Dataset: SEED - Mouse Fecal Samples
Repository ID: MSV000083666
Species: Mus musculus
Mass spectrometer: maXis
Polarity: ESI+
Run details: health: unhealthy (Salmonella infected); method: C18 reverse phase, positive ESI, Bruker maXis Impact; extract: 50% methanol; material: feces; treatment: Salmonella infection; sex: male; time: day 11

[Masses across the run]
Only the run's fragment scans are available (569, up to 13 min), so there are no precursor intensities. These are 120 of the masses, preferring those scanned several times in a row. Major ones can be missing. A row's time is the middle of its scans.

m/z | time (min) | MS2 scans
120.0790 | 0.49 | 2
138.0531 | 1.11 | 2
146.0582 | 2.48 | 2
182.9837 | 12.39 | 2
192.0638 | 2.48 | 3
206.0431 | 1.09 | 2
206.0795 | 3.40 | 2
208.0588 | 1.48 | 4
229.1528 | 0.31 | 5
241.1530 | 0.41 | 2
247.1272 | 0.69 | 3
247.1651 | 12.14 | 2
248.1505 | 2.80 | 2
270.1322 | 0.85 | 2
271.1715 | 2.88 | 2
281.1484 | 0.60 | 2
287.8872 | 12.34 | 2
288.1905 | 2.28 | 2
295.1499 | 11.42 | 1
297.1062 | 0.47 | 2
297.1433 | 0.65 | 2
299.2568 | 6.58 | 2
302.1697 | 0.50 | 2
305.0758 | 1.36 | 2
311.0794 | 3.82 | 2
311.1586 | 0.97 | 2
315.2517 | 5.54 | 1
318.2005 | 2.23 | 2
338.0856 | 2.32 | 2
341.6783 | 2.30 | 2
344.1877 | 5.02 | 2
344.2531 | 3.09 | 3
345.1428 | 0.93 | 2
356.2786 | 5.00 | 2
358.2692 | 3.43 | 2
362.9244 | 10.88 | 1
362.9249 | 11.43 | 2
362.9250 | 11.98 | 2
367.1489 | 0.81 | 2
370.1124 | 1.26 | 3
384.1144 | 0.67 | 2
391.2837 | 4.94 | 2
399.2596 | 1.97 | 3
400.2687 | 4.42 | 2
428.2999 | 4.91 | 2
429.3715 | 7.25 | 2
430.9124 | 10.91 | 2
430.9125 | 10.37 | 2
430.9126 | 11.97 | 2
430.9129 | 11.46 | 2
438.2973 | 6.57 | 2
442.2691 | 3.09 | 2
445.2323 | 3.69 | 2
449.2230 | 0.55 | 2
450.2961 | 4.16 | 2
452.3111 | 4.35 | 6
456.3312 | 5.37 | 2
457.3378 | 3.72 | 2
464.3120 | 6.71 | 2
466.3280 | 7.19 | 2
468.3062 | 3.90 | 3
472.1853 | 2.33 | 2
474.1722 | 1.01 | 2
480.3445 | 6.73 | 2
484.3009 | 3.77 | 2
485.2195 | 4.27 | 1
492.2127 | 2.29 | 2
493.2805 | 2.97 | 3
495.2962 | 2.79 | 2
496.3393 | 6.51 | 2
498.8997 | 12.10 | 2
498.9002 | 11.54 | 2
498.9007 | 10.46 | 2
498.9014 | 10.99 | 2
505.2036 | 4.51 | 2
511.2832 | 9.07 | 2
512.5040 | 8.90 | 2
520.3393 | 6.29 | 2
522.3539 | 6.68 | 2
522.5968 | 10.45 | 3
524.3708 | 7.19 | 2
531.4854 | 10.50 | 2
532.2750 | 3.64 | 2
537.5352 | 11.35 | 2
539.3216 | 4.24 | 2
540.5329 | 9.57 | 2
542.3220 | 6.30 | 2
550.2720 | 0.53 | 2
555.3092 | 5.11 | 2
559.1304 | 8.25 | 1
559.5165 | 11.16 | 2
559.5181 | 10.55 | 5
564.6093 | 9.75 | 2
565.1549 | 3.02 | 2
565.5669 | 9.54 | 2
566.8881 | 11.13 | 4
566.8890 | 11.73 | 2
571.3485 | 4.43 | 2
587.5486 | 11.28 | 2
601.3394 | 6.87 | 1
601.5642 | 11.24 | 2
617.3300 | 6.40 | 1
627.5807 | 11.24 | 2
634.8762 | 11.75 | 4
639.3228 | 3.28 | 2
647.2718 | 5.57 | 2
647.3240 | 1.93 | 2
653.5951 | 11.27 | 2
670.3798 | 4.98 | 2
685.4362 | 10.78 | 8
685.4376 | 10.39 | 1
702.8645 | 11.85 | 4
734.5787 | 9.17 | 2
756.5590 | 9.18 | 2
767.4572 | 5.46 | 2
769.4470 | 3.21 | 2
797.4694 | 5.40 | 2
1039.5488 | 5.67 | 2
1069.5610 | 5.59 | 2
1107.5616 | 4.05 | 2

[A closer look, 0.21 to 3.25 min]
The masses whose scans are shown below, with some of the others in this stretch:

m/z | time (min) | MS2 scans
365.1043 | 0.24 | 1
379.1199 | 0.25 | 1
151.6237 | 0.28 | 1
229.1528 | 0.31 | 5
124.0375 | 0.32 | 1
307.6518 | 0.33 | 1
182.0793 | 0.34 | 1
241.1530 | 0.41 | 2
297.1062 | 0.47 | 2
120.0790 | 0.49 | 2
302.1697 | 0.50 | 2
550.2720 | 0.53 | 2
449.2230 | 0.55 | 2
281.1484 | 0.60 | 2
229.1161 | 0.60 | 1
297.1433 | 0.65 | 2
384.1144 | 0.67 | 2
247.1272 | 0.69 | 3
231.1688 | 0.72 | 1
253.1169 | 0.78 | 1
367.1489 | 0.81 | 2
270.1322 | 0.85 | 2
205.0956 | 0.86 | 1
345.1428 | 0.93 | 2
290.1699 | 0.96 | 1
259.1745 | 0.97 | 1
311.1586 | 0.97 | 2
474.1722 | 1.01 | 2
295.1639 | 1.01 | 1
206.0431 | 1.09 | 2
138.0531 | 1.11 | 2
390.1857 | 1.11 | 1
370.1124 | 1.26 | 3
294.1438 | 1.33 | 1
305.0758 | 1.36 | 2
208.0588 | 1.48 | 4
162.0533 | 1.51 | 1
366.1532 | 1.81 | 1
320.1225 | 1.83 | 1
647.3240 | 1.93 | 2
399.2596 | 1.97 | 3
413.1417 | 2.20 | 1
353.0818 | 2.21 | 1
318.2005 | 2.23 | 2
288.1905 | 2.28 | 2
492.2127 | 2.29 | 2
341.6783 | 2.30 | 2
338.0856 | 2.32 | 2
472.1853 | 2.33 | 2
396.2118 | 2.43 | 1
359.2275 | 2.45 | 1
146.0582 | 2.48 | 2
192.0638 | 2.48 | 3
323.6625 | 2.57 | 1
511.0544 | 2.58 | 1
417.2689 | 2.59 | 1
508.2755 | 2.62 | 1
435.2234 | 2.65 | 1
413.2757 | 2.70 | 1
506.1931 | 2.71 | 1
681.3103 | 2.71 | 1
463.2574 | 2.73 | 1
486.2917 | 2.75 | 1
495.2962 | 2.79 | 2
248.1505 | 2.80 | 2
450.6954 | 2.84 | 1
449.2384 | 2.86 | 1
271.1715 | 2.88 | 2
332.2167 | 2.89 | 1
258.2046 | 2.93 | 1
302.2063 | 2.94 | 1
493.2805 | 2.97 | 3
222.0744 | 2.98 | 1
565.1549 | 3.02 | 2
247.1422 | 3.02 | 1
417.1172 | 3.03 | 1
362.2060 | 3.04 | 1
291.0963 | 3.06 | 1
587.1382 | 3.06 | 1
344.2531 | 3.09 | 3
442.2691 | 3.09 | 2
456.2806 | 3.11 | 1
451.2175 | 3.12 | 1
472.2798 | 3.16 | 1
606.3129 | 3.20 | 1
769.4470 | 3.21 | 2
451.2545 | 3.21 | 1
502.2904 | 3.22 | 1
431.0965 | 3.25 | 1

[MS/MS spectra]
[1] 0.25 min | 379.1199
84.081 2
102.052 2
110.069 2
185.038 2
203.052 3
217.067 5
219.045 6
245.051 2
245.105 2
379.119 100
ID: Losses from the precursor: C6H10O5 to 217.067. Small ions: 84.081 C5H10N+. Commonly read as 84.081 (lysine or pipecolate immonium), though other structures fit.

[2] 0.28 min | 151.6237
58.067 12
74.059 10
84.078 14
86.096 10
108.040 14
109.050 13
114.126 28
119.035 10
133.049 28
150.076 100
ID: Unknown.

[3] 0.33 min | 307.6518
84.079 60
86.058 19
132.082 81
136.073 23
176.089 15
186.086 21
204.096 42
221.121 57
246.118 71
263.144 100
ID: Small ions: 86.058 C4H8NO+, 84.079 C5H10N+. Commonly read as 84.079 (lysine or pipecolate immonium), though other structures fit.

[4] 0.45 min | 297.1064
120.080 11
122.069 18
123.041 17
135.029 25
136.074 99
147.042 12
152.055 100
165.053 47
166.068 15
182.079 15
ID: C13H17N2O6+; most likely C13H16N2O6 as [M+H]+. No structure assigned.
Fragment ions:
- m/z 182.079 C9H12NO3+
- m/z 166.068 C5H12NO5+
- m/z 165.053 C9H9O3+
- m/z 152.055 C4H10NO5+
- m/z 147.042 C9H7O2+
- m/z 136.074 C8H10NO+
- m/z 135.029 C4H7O5+
- m/z 123.041 C7H7O2+
- m/z 120.080 C8H10N+
Possible structures for C13H16N2O6 [M+H]+ (probability):
- NC(CC(=O)NC(Cc1ccc(O)cc1)C(=O)O)C(=O)O, p=0.48
- Aspartyltyrosine, NC(CC(=O)O)C(=O)NC(Cc1ccc(O)cc1)C(=O)O, p=0.16
- not listed, p=0.36

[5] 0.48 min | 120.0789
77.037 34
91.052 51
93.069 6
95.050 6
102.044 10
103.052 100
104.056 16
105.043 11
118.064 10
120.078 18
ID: Losses from the precursor: NH3 to 103.052. Small ions: 93.069 C7H9+.

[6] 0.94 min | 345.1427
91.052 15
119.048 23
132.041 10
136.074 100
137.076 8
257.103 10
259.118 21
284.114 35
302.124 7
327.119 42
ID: [M+H]+ of C18H20N2O5; a weak lead is Tyr-Tyr, NC(Cc1ccc(O)cc1)C(=O)NC(Cc1ccc(O)cc1)C(=O)O or something close to it. A better scan would help confirm this.
Fragment ions:
- m/z 136.074 C8H10NO+
- m/z 119.048 C8H7O+
- m/z 91.052 C7H7+
Possible structures for C18H20N2O5 [M+H]+ (probability):
- Tyr-Tyr, NC(Cc1ccc(O)cc1)C(=O)NC(Cc1ccc(O)cc1)C(=O)O, p=0.17
- not listed, p=0.83

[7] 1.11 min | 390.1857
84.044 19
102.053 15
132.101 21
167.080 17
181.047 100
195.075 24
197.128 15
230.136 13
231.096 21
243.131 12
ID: Ion formula probably C16H28N3O8+. The call may need more than this one scan.
Fragment ions:
- m/z 243.131 C11H19N2O4+
- m/z 231.096 C9H15N2O5+
- m/z 230.136 C11H20NO4+
- m/z 195.075 C9H11N2O3+
- m/z 181.047 C9H9O4+
- m/z 167.080 C8H11N2O2+
- m/z 132.101 C6H14NO2+
- m/z 102.053 C4H8NO2+
- m/z 84.044 C4H6NO+

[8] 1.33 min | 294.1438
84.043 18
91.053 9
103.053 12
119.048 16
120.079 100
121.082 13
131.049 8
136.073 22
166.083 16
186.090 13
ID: [M+H]+ of C14H19N3O4; a weak lead is Gln-Phe, NC(=O)CCC(N)C(=O)NC(Cc1ccccc1)C(=O)O or something close to it. Likely class: Carboxylic acids and derivatives.
Fragment ions:
- m/z 186.090 C12H12NO+
- m/z 166.083 C9H12NO2+
- m/z 136.073 C8H10NO+
- m/z 131.049 C9H7O+
- m/z 120.079 C8H10N+
- m/z 119.048 C8H7O+
- m/z 103.053 C8H7+
- m/z 91.053 C7H7+
- m/z 84.043 C4H6NO+

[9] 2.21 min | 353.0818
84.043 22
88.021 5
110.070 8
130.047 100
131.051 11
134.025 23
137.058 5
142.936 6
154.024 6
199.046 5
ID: Ion formula probably C12H21N2O6S2+.
Fragment ions:
- m/z 137.058 C8H9O2+
- m/z 134.025 C4H8NO2S+
- m/z 130.047 C5H8NO3+
- m/z 88.021 C3H6NS+
- m/z 84.043 C4H6NO+
Possible structures for C12H20N2O6S2 [M+H]+ (probability):
- CSCSCC(NC(=O)CCC(NC(C)=O)C(=O)O)C(=O)O (in silico), p=0.10
- not listed, p=0.90

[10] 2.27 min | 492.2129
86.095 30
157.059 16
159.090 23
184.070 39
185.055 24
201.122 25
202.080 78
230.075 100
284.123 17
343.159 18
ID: Small ions: 86.095 C5H12N+. Commonly read as 86.095 (leucine or isoleucine immonium), though other structures fit.

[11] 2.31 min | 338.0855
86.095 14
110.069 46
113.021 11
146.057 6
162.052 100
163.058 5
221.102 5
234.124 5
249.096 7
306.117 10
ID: Ion formula probably C15H16NO8+. Likely class: Organooxygen compounds.
Fragment ions:
- m/z 162.052 C9H8NO2+
- m/z 113.021 C5H5O3+

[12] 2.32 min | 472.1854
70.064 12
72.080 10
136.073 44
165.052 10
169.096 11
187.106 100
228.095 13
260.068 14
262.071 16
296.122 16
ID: Small ions: 72.080 C4H10N+, 70.064 C4H8N+.

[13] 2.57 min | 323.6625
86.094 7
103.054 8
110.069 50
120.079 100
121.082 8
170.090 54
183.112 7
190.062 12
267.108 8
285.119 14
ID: Small ions: 103.054 C8H7+.

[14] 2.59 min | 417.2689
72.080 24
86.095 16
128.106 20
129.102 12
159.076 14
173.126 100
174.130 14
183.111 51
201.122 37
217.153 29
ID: C19H37N4O6+; most likely C19H36N4O6 as [M+H]+. No structure assigned.
Fragment ions:
- m/z 217.153 C10H21N2O3+
- m/z 201.122 C9H17N2O3+
- m/z 183.111 C9H15N2O2+
- m/z 173.126 C8H17N2O2+
- m/z 159.076 C6H11N2O3+
- m/z 129.102 C6H13N2O+
- m/z 128.106 C7H14NO+
- m/z 86.095 C5H12N+
- m/z 72.080 C4H10N+

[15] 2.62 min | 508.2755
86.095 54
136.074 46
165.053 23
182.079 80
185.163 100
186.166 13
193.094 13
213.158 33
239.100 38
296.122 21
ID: C24H38N5O7+; most likely C24H37N5O7 as [M+H]+. No structure assigned. Likely class: Polypeptides.
Fragment ions:
- m/z 296.122 C13H18N3O5+
- m/z 239.100 C11H15N2O4+
- m/z 213.158 C11H21N2O2+
- m/z 193.094 C10H13N2O2+
- m/z 185.163 C10H21N2O+
- m/z 182.079 C9H12NO3+
- m/z 165.053 C9H9O3+
- m/z 136.074 C8H10NO+
- m/z 86.095 C5H12N+
Possible structures for C24H37N5O7 [M+H]+ (probability):
- CC(C)CC(N)C(=O)NC(C(=O)NCC(=O)NCC(=O)NC(Cc1ccc(O)cc1)C(=O)O)C(C)C (in silico), p=0.08
- CCC(C)C(N)C(=O)NC(C(=O)NCC(=O)NCC(=O)NC(Cc1ccc(O)cc1)C(=O)O)C(C)C (in silico), p=0.03
- not listed, p=0.89

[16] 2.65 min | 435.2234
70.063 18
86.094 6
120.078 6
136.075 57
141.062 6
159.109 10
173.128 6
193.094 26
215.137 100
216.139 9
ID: C21H31N4O6+; most likely C21H30N4O6 as [M+H]+. No structure assigned.
Fragment ions:
- m/z 215.137 C10H19N2O3+
- m/z 193.094 C10H13N2O2+
- m/z 173.128 C8H17N2O2+
- m/z 136.075 C8H10NO+
- m/z 120.078 C8H10N+
- m/z 86.094 C5H12N+
Possible structures for C21H30N4O6 [M+H]+ (probability):
- CC(C)C(NC(=O)C1CCCN1C(=O)C(Cc1ccc(O)cc1)NC(=O)CN)C(=O)O (in silico), p=0.14
- CC(C)C(NC(=O)C1CCCN1C(=O)CNC(=O)C(N)Cc1ccc(O)cc1)C(=O)O (in silico), p=0.07
- not listed, p=0.79

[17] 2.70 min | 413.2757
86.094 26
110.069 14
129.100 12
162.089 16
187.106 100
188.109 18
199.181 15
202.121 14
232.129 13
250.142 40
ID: [M+H]+ of C20H36N4O5; a weak lead is CCC(C)C(NC(=O)C(N)CC(C)C)C(=O)N1CCCC1C(=O)NC(C)C(=O)O or something close to it. A better scan would help confirm this.
Fragment ions:
- m/z 250.142 C14H20NO3+
- m/z 202.121 C13H16NO+
- m/z 187.106 C8H15N2O3+
- m/z 162.089 C10H12NO+
- m/z 129.100 C6H13N2O+
- m/z 110.069 C5H8N3+
Possible structures for C20H36N4O5 [M+H]+ (probability):
- CCC(C)C(NC(=O)C(N)CC(C)C)C(=O)N1CCCC1C(=O)NC(C)C(=O)O, p=0.15
- CCC(C)C(N)C(=O)NC(C(=O)N1CCCC1C(=O)NC(C)C(=O)O)C(C)CC (in silico), p=0.05
- not listed, p=0.80

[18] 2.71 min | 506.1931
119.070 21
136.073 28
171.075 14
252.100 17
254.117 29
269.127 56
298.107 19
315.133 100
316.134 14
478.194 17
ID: C27H28N3O7+; most likely C27H27N3O7 as [M+H]+. No structure assigned. Likely class: Carboxylic acids and derivatives.
Fragment ions:
- m/z 478.194 C26H28N3O6+ (CO lost)
- m/z 269.127 C16H17N2O2+
- m/z 254.117 C16H16NO2+
- m/z 252.100 C16H14NO2+
- m/z 171.075 C7H11N2O3+
- m/z 136.073 C8H10NO+
- m/z 119.070 C5H11O3+
Possible structures for C27H27N3O7 [M+H]+ (probability):
- NC1Cc2ccc(O)c(c2)Oc2ccc(cc2)CC(C(=O)O)NC(=O)C(Cc2ccc(O)cc2)NC1=O (in silico), p=0.14
- NC1Cc2ccc(cc2)Oc2cc(ccc2O)CC(C(=O)O)N=C(O)C(Cc2ccc(O)cc2)N=C1O (in silico), p=0.03
- not listed, p=0.83

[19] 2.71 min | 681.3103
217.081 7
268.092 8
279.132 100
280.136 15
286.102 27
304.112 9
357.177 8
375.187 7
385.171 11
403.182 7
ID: C30H45N6O12+; most likely C30H44N6O12 as [M+H]+. No structure assigned. Likely class: Polypeptides.
Fragment ions:
- m/z 375.187 C20H27N2O5+
Possible structures for C30H44N6O12 [M+H]+ (probability):
- CC(C)C(NC(=O)C(CO)NC(=O)C(CO)NC(=O)C(N)CCC(=O)O)C(=O)N1CCCC1C(=O)NC(Cc1ccc(O)cc1)C(=O)O (in silico), p=0.17
- not listed, p=0.83

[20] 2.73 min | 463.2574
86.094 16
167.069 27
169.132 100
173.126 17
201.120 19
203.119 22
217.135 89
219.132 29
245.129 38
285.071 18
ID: Ion formula probably C20H39N4O6S+. The call may need more than this one scan.
Fragment ions:
- m/z 219.132 C9H19N2O4+
- m/z 217.135 C10H21N2OS+
- m/z 203.119 C9H19N2OS+
- m/z 201.120 C9H17N2O3+
- m/z 173.126 C8H17N2O2+
- m/z 169.132 C9H17N2O+
- m/z 167.069 C9H11O3+

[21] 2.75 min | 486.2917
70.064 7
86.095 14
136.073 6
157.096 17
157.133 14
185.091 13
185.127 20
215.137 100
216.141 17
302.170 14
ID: C22H40N5O7+; most likely C22H39N5O7 as [M+H]+. No structure assigned. Likely class: Polypeptides.
Fragment ions:
- m/z 302.170 C13H24N3O5+
- m/z 215.137 C10H19N2O3+
- m/z 185.127 C9H17N2O2+
- m/z 185.091 C8H13N2O3+
- m/z 157.133 C8H17N2O+
- m/z 157.096 C7H13N2O2+
- m/z 86.095 C5H12N+
- m/z 70.064 C4H8N+
Possible structures for C22H39N5O7 [M+H]+ (probability):
- CC(C)CC(N)C(=O)NC(C)C(=O)NC(CO)C(=O)N1CCCC1C(=O)NC(C(=O)O)C(C)C (in silico), p=0.09
- CC(C)CC(NC(=O)C(C)N)C(=O)NC(CO)C(=O)N1CCCC1C(=O)NC(C(=O)O)C(C)C (in silico), p=0.03
- not listed, p=0.88

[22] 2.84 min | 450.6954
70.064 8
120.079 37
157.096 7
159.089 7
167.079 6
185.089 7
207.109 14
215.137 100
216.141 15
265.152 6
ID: Small ions: 70.064 C4H8N+.

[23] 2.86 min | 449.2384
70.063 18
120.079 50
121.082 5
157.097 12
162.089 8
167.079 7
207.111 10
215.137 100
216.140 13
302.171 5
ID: C22H33N4O6+; most likely C22H32N4O6 as [M+H]+. No structure assigned. Likely class: Polypeptides.
Fragment ions:
- m/z 302.171 C18H24NO3+
- m/z 215.137 C10H19N2O3+
- m/z 207.111 C11H15N2O2+
- m/z 167.079 C8H11N2O2+
- m/z 162.089 C10H12NO+
- m/z 157.097 C7H13N2O2+
- m/z 120.079 C8H10N+
- m/z 70.063 C4H8N+
Possible structures for C22H32N4O6 [M+H]+ (probability):
- CC(C)C(NC(=O)C1CCCN1C(=O)C(CO)NC(=O)C(N)Cc1ccccc1)C(=O)O (in silico), p=0.20
- not listed, p=0.80

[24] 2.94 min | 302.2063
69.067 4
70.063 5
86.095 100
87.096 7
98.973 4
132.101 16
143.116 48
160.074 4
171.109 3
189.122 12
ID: C14H28N3O4+; most likely C14H27N3O4 as [M+H]+. No structure assigned.
Fragment ions:
- m/z 189.122 C8H17N2O3+
- m/z 143.116 C7H15N2O+
- m/z 132.101 C6H14NO2+
- m/z 86.095 C5H12N+
- m/z 70.063 C4H8N+
Possible structures for C14H27N3O4 [M+H]+ (probability):
- Gly-Ile-Ile, CCC(C)C(NC(=O)C(NC(=O)CN)C(C)CC)C(=O)O, p=0.17
- Gly-Leu-Ile, CCC(C)C(NC(=O)C(CC(C)C)NC(=O)CN)C(=O)O, p=0.05
- Gly-Ile-Leu, CCC(C)C(NC(=O)CN)C(=O)NC(CC(C)C)C(=O)O, p=0.04
- not listed, p=0.74

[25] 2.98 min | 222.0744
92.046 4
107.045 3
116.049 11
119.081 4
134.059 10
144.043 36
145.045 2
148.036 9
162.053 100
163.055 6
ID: C11H12NO4+; most likely C11H11NO4 as [M+H]+. No structure assigned. Likely class: Indoles and derivatives.
Fragment ions:
- m/z 162.053 C9H8NO2+ (C2H4O2 lost)
- m/z 148.036 C8H6NO2+ (C3H6O2 lost)
- m/z 144.043 C9H6NO+ (C2H6O3 lost)
- m/z 134.059 C8H8NO+ (C3H4O3 lost)
- m/z 116.049 C8H6N+
Possible structures for C11H11NO4 [M+H]+ (probability):
- 3,5-dihydroxy-3-(2-oxopropyl)-1H-indol-2-one, CC(=O)CC1(O)C(=O)Nc2ccc(O)cc21, p=0.22
- Methyl 5-hydroxyoxindole-3-acetate, COC(=O)CC1C(=O)Nc2ccc(O)cc21, p=0.16
- (7-hydroxy-2-oxo-3,4-dihydro-1H-quinolin-3-yl) acetate, CC(=O)OC1Cc2ccc(O)cc2NC1=O, p=0.03
- not listed, p=0.59

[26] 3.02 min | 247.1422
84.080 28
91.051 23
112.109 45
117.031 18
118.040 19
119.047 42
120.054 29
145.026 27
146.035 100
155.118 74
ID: Small ions: 84.080 C5H10N+. Commonly read as 84.080 (lysine or pipecolate immonium), though other structures fit.

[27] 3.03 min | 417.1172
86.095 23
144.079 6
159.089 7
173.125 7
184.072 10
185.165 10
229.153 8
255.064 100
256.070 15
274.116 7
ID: Losses from the precursor: C6H10O5 to 255.064. Small ions: 86.095 C5H12N+.

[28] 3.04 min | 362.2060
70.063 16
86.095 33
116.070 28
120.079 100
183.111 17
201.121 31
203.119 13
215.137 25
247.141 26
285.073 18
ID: Ion formula probably C19H28N3O4+.
Fragment ions:
- m/z 247.141 C14H19N2O2+
- m/z 215.137 C10H19N2O3+
- m/z 201.121 C9H17N2O3+
- m/z 183.111 C9H15N2O2+
- m/z 120.079 C8H10N+
- m/z 116.070 C5H10NO2+
- m/z 86.095 C5H12N+

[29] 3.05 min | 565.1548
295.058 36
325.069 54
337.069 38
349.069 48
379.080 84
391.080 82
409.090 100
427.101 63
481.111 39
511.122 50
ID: Level 2: Isoschaftoside | C26H28O14 | [M+H]+ | O=c1cc(-c2ccc(O)cc2)oc2c(C3OC(CO)C(O)C(O)C3O)c(O)c(C3OCC(O)C(O)C3O)c(O)c12 Isomers are not excluded. (Phenylpropanoids and polyketides / Flavonoids).
Fragment ions:
- m/z 511.122 C26H23O11+ (3 H2O lost)
- m/z 481.111 C25H21O10+
- m/z 409.090 C15H21O13+
- m/z 391.080 C15H19O12+
- m/z 379.080 C14H19O12+
- m/z 337.069 C19H13O6+
- m/z 325.069 C18H13O6+
- m/z 295.058 C17H11O5+

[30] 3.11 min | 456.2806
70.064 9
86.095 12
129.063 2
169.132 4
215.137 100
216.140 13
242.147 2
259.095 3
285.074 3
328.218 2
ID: The ion is C21H38N5O6+.
Fragment ions:
- m/z 215.137 C10H19N2O3+
- m/z 169.132 C9H17N2O+
- m/z 86.095 C5H12N+
- m/z 70.064 C4H8N+

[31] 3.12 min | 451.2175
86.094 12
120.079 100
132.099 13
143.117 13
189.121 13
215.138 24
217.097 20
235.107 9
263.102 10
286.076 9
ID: C21H31N4O7+; most likely C21H30N4O7 as [M+H]+. No structure assigned. Likely class: Polypeptides.
Fragment ions:
- m/z 235.107 C12H15N2O3+
- m/z 217.097 C17H13+
- m/z 215.138 C10H19N2O3+
- m/z 189.121 C8H17N2O3+
- m/z 143.117 C7H15N2O+
- m/z 120.079 C8H10N+
Possible structures for C21H30N4O7 [M+H]+ (probability):
- CC(C)CC(NC(=O)CNC(=O)C(CC(=O)O)NC(=O)C(N)Cc1ccccc1)C(=O)O (in silico), p=0.15
- CCC(C)C(NC(=O)CNC(=O)C(CC(=O)O)NC(=O)C(N)Cc1ccccc1)C(=O)O (in silico), p=0.06
- not listed, p=0.79

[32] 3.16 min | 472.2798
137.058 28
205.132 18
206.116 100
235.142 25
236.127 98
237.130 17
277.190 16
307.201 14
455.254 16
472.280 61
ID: C26H38N3O5+; most likely C26H37N3O5 as [M+H]+. No structure assigned. Likely class: Phenols.
Fragment ions:
- m/z 472.280 C26H38N3O5+ (precursor)
- m/z 455.254 C26H35N2O5+ (NH3 lost)
- m/z 236.127 C13H18NO3+
- m/z 235.142 C13H19N2O2+
- m/z 206.116 C12H16NO2+
- m/z 205.132 C12H17N2O+
- m/z 137.058 C8H9O2+
Possible structures for C26H37N3O5 [M+H]+ (probability):
- COc1cc(CCC(=O)NCCCN(CCCCN)C(=O)CCc2ccc(O)cc2)ccc1O (in silico), p=0.12
- COc1cc(CCC(=O)N(CCCCN)CCCNC(=O)CCc2ccc(O)cc2)ccc1O (in silico), p=0.05
- not listed, p=0.83

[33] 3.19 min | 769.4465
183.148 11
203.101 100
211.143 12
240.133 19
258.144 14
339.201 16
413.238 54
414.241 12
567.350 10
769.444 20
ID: Ion formula probably C35H61N8O11+.
Fragment ions:
- m/z 769.444 C35H61N8O11+ (precursor)
- m/z 240.133 C11H18N3O3+
- m/z 211.143 C11H19N2O2+
- m/z 183.148 C10H19N2O+

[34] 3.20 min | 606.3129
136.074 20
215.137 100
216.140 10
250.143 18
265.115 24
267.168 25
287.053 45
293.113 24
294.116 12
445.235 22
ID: C29H44N5O9+; most likely C29H43N5O9 as [M+H]+. No structure assigned. Likely class: Polypeptides. A better scan would help confirm this.
Fragment ions:
- m/z 445.235 C22H37O9+
- m/z 267.168 C14H23N2O3+
- m/z 265.115 C13H17N2O4+
- m/z 215.137 C10H19N2O3+
- m/z 136.074 C8H10NO+
Possible structures for C29H43N5O9 [M+H]+ (probability):
- CC(C)C(NC(=O)C1CCCN1C(=O)C(NC(=O)C(CCC(=O)O)NC(=O)C(N)Cc1ccc(O)cc1)C(C)C)C(=O)O (in silico), p=0.16
- not listed, p=0.84

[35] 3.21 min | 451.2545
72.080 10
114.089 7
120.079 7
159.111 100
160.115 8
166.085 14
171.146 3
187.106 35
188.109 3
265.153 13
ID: C22H35N4O6+; most likely C22H34N4O6 as [M+H]+. No structure assigned. Likely class: Polypeptides.
Fragment ions:
- m/z 265.153 C14H21N2O3+
- m/z 187.106 C8H15N2O3+
- m/z 166.085 C9H12NO2+
- m/z 159.111 C7H15N2O2+
- m/z 120.079 C8H10N+
- m/z 72.080 C4H10N+
Possible structures for C22H34N4O6 [M+H]+ (probability):
- CC(C)C(NC(=O)C(N)CO)C(=O)NC(C(=O)NC(Cc1ccccc1)C(=O)O)C(C)C (in silico), p=0.22
- not listed, p=0.78

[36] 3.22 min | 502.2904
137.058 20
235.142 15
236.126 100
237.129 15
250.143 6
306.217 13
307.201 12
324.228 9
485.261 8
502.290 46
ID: Ion formula probably C27H40N3O6+.
Fragment ions:
- m/z 502.290 C27H40N3O6+ (precursor)
- m/z 485.261 C27H37N2O6+ (NH3 lost)
- m/z 324.228 C22H30NO+
- m/z 250.143 C14H20NO3+
- m/z 236.126 C13H18NO3+
- m/z 235.142 C13H19N2O2+
- m/z 137.058 C8H9O2+
Possible structures for C27H39N3O6 [M+H]+ (probability):
- COc1cc(CCC(=O)NCCCN(CCCCN)C(=O)CCc2ccc(O)c(OC)c2)ccc1O (in silico), p=0.09
- COc1cc(CCC(=O)NCCCCNCCCNC(=O)CCc2ccc(O)c(OC)c2)ccc1O (in silico), p=0.04
- not listed, p=0.87

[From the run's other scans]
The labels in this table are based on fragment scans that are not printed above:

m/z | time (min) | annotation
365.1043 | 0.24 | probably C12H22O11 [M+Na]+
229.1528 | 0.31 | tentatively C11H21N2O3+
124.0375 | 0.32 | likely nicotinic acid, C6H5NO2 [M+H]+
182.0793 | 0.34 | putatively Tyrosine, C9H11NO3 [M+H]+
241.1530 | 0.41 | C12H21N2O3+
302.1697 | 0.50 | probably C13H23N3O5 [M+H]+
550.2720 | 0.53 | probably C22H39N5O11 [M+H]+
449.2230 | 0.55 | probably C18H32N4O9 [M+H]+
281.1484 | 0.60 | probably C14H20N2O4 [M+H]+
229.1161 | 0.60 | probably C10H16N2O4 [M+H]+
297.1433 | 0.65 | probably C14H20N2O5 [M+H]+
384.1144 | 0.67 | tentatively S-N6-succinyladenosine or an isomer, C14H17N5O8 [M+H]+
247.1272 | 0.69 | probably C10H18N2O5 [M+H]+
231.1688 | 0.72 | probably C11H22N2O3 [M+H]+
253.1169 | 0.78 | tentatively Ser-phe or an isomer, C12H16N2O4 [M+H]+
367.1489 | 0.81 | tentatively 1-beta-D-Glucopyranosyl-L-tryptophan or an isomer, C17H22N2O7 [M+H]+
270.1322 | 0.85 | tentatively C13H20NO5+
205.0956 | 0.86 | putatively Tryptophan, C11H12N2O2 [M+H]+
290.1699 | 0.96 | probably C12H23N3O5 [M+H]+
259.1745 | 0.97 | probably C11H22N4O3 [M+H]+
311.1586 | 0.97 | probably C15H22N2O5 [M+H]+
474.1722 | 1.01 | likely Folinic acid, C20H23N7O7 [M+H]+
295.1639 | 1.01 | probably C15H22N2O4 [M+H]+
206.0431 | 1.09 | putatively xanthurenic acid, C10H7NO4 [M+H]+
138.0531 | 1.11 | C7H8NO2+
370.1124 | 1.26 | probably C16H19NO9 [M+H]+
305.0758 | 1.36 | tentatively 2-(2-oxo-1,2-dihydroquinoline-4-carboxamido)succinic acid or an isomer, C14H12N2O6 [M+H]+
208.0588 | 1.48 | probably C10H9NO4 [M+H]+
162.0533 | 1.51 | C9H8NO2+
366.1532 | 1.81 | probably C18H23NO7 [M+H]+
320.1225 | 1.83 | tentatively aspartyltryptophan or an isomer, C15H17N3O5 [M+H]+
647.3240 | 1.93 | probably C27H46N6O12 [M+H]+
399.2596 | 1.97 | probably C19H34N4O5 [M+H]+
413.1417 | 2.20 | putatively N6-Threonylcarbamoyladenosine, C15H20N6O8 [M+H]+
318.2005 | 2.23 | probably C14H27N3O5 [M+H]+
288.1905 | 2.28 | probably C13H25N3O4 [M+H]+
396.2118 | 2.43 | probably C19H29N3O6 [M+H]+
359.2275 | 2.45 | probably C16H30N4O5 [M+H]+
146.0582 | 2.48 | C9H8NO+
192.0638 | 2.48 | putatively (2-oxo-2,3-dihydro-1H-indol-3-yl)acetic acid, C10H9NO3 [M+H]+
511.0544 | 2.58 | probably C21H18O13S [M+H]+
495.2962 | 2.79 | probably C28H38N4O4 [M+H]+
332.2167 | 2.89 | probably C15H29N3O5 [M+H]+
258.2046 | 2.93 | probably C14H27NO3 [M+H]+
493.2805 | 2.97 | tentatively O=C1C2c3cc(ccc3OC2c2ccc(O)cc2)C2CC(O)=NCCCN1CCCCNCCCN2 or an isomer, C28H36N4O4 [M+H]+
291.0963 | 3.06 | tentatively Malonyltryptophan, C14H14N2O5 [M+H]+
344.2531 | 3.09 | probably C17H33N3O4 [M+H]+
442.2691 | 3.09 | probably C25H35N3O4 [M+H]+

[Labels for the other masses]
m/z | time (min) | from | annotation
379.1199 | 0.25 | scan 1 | unlabelled
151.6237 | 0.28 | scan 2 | unlabelled
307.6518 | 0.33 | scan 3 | unlabelled
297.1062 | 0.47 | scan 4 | probably C13H16N2O6 [M+H]+
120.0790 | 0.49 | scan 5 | unlabelled
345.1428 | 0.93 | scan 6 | tentatively Tyr-Tyr or an isomer, C18H20N2O5 [M+H]+
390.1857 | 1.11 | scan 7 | tentatively C16H28N3O8+
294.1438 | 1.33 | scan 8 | tentatively Gln-Phe or an isomer, C14H19N3O4 [M+H]+
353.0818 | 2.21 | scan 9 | tentatively C12H21N2O6S2+
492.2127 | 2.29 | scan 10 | unlabelled
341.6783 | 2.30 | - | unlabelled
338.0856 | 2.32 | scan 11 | tentatively C15H16NO8+
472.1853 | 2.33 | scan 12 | unlabelled
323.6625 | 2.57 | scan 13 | unlabelled
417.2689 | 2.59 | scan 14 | probably C19H36N4O6 [M+H]+
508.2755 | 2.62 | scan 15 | probably C24H37N5O7 [M+H]+
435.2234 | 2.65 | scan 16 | probably C21H30N4O6 [M+H]+
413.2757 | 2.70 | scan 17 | tentatively CCC(C)C(NC(=O)C(N)CC(C)C)C(=O)N1CCCC1C(=O)NC(C)C(=O)O or an isomer, C20H36N4O5 [M+H]+
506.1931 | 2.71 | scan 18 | probably C27H27N3O7 [M+H]+
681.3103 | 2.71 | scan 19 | probably C30H44N6O12 [M+H]+
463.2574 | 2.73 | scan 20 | tentatively C20H39N4O6S+
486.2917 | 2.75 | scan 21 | probably C22H39N5O7 [M+H]+
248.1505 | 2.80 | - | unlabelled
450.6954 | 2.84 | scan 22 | unlabelled
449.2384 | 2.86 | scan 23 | probably C22H32N4O6 [M+H]+
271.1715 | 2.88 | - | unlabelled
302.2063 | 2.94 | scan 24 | probably C14H27N3O4 [M+H]+
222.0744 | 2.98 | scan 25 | probably C11H11NO4 [M+H]+
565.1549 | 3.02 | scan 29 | putatively Isoschaftoside, C26H28O14 [M+H]+
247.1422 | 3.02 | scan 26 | unlabelled
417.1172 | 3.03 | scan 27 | unlabelled
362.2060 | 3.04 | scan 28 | tentatively C19H28N3O4+
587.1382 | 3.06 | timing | probably [M+Na]+ of the molecule that gives 565.1549 (putatively Isoschaftoside)
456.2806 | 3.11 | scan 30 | C21H38N5O6+
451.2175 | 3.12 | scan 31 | probably C21H30N4O7 [M+H]+
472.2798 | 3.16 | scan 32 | probably C26H37N3O5 [M+H]+
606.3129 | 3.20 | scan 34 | probably C29H43N5O9 [M+H]+
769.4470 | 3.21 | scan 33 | tentatively C35H61N8O11+
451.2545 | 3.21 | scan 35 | probably C22H34N4O6 [M+H]+
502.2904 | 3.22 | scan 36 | tentatively C27H40N3O6+
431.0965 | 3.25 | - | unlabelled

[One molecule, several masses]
- At 3.02 min, 2 masses probably come from one molecule, putatively Isoschaftoside (C26H28O14): 565.1549 [M+H]+ and 587.1382 [M+Na]+.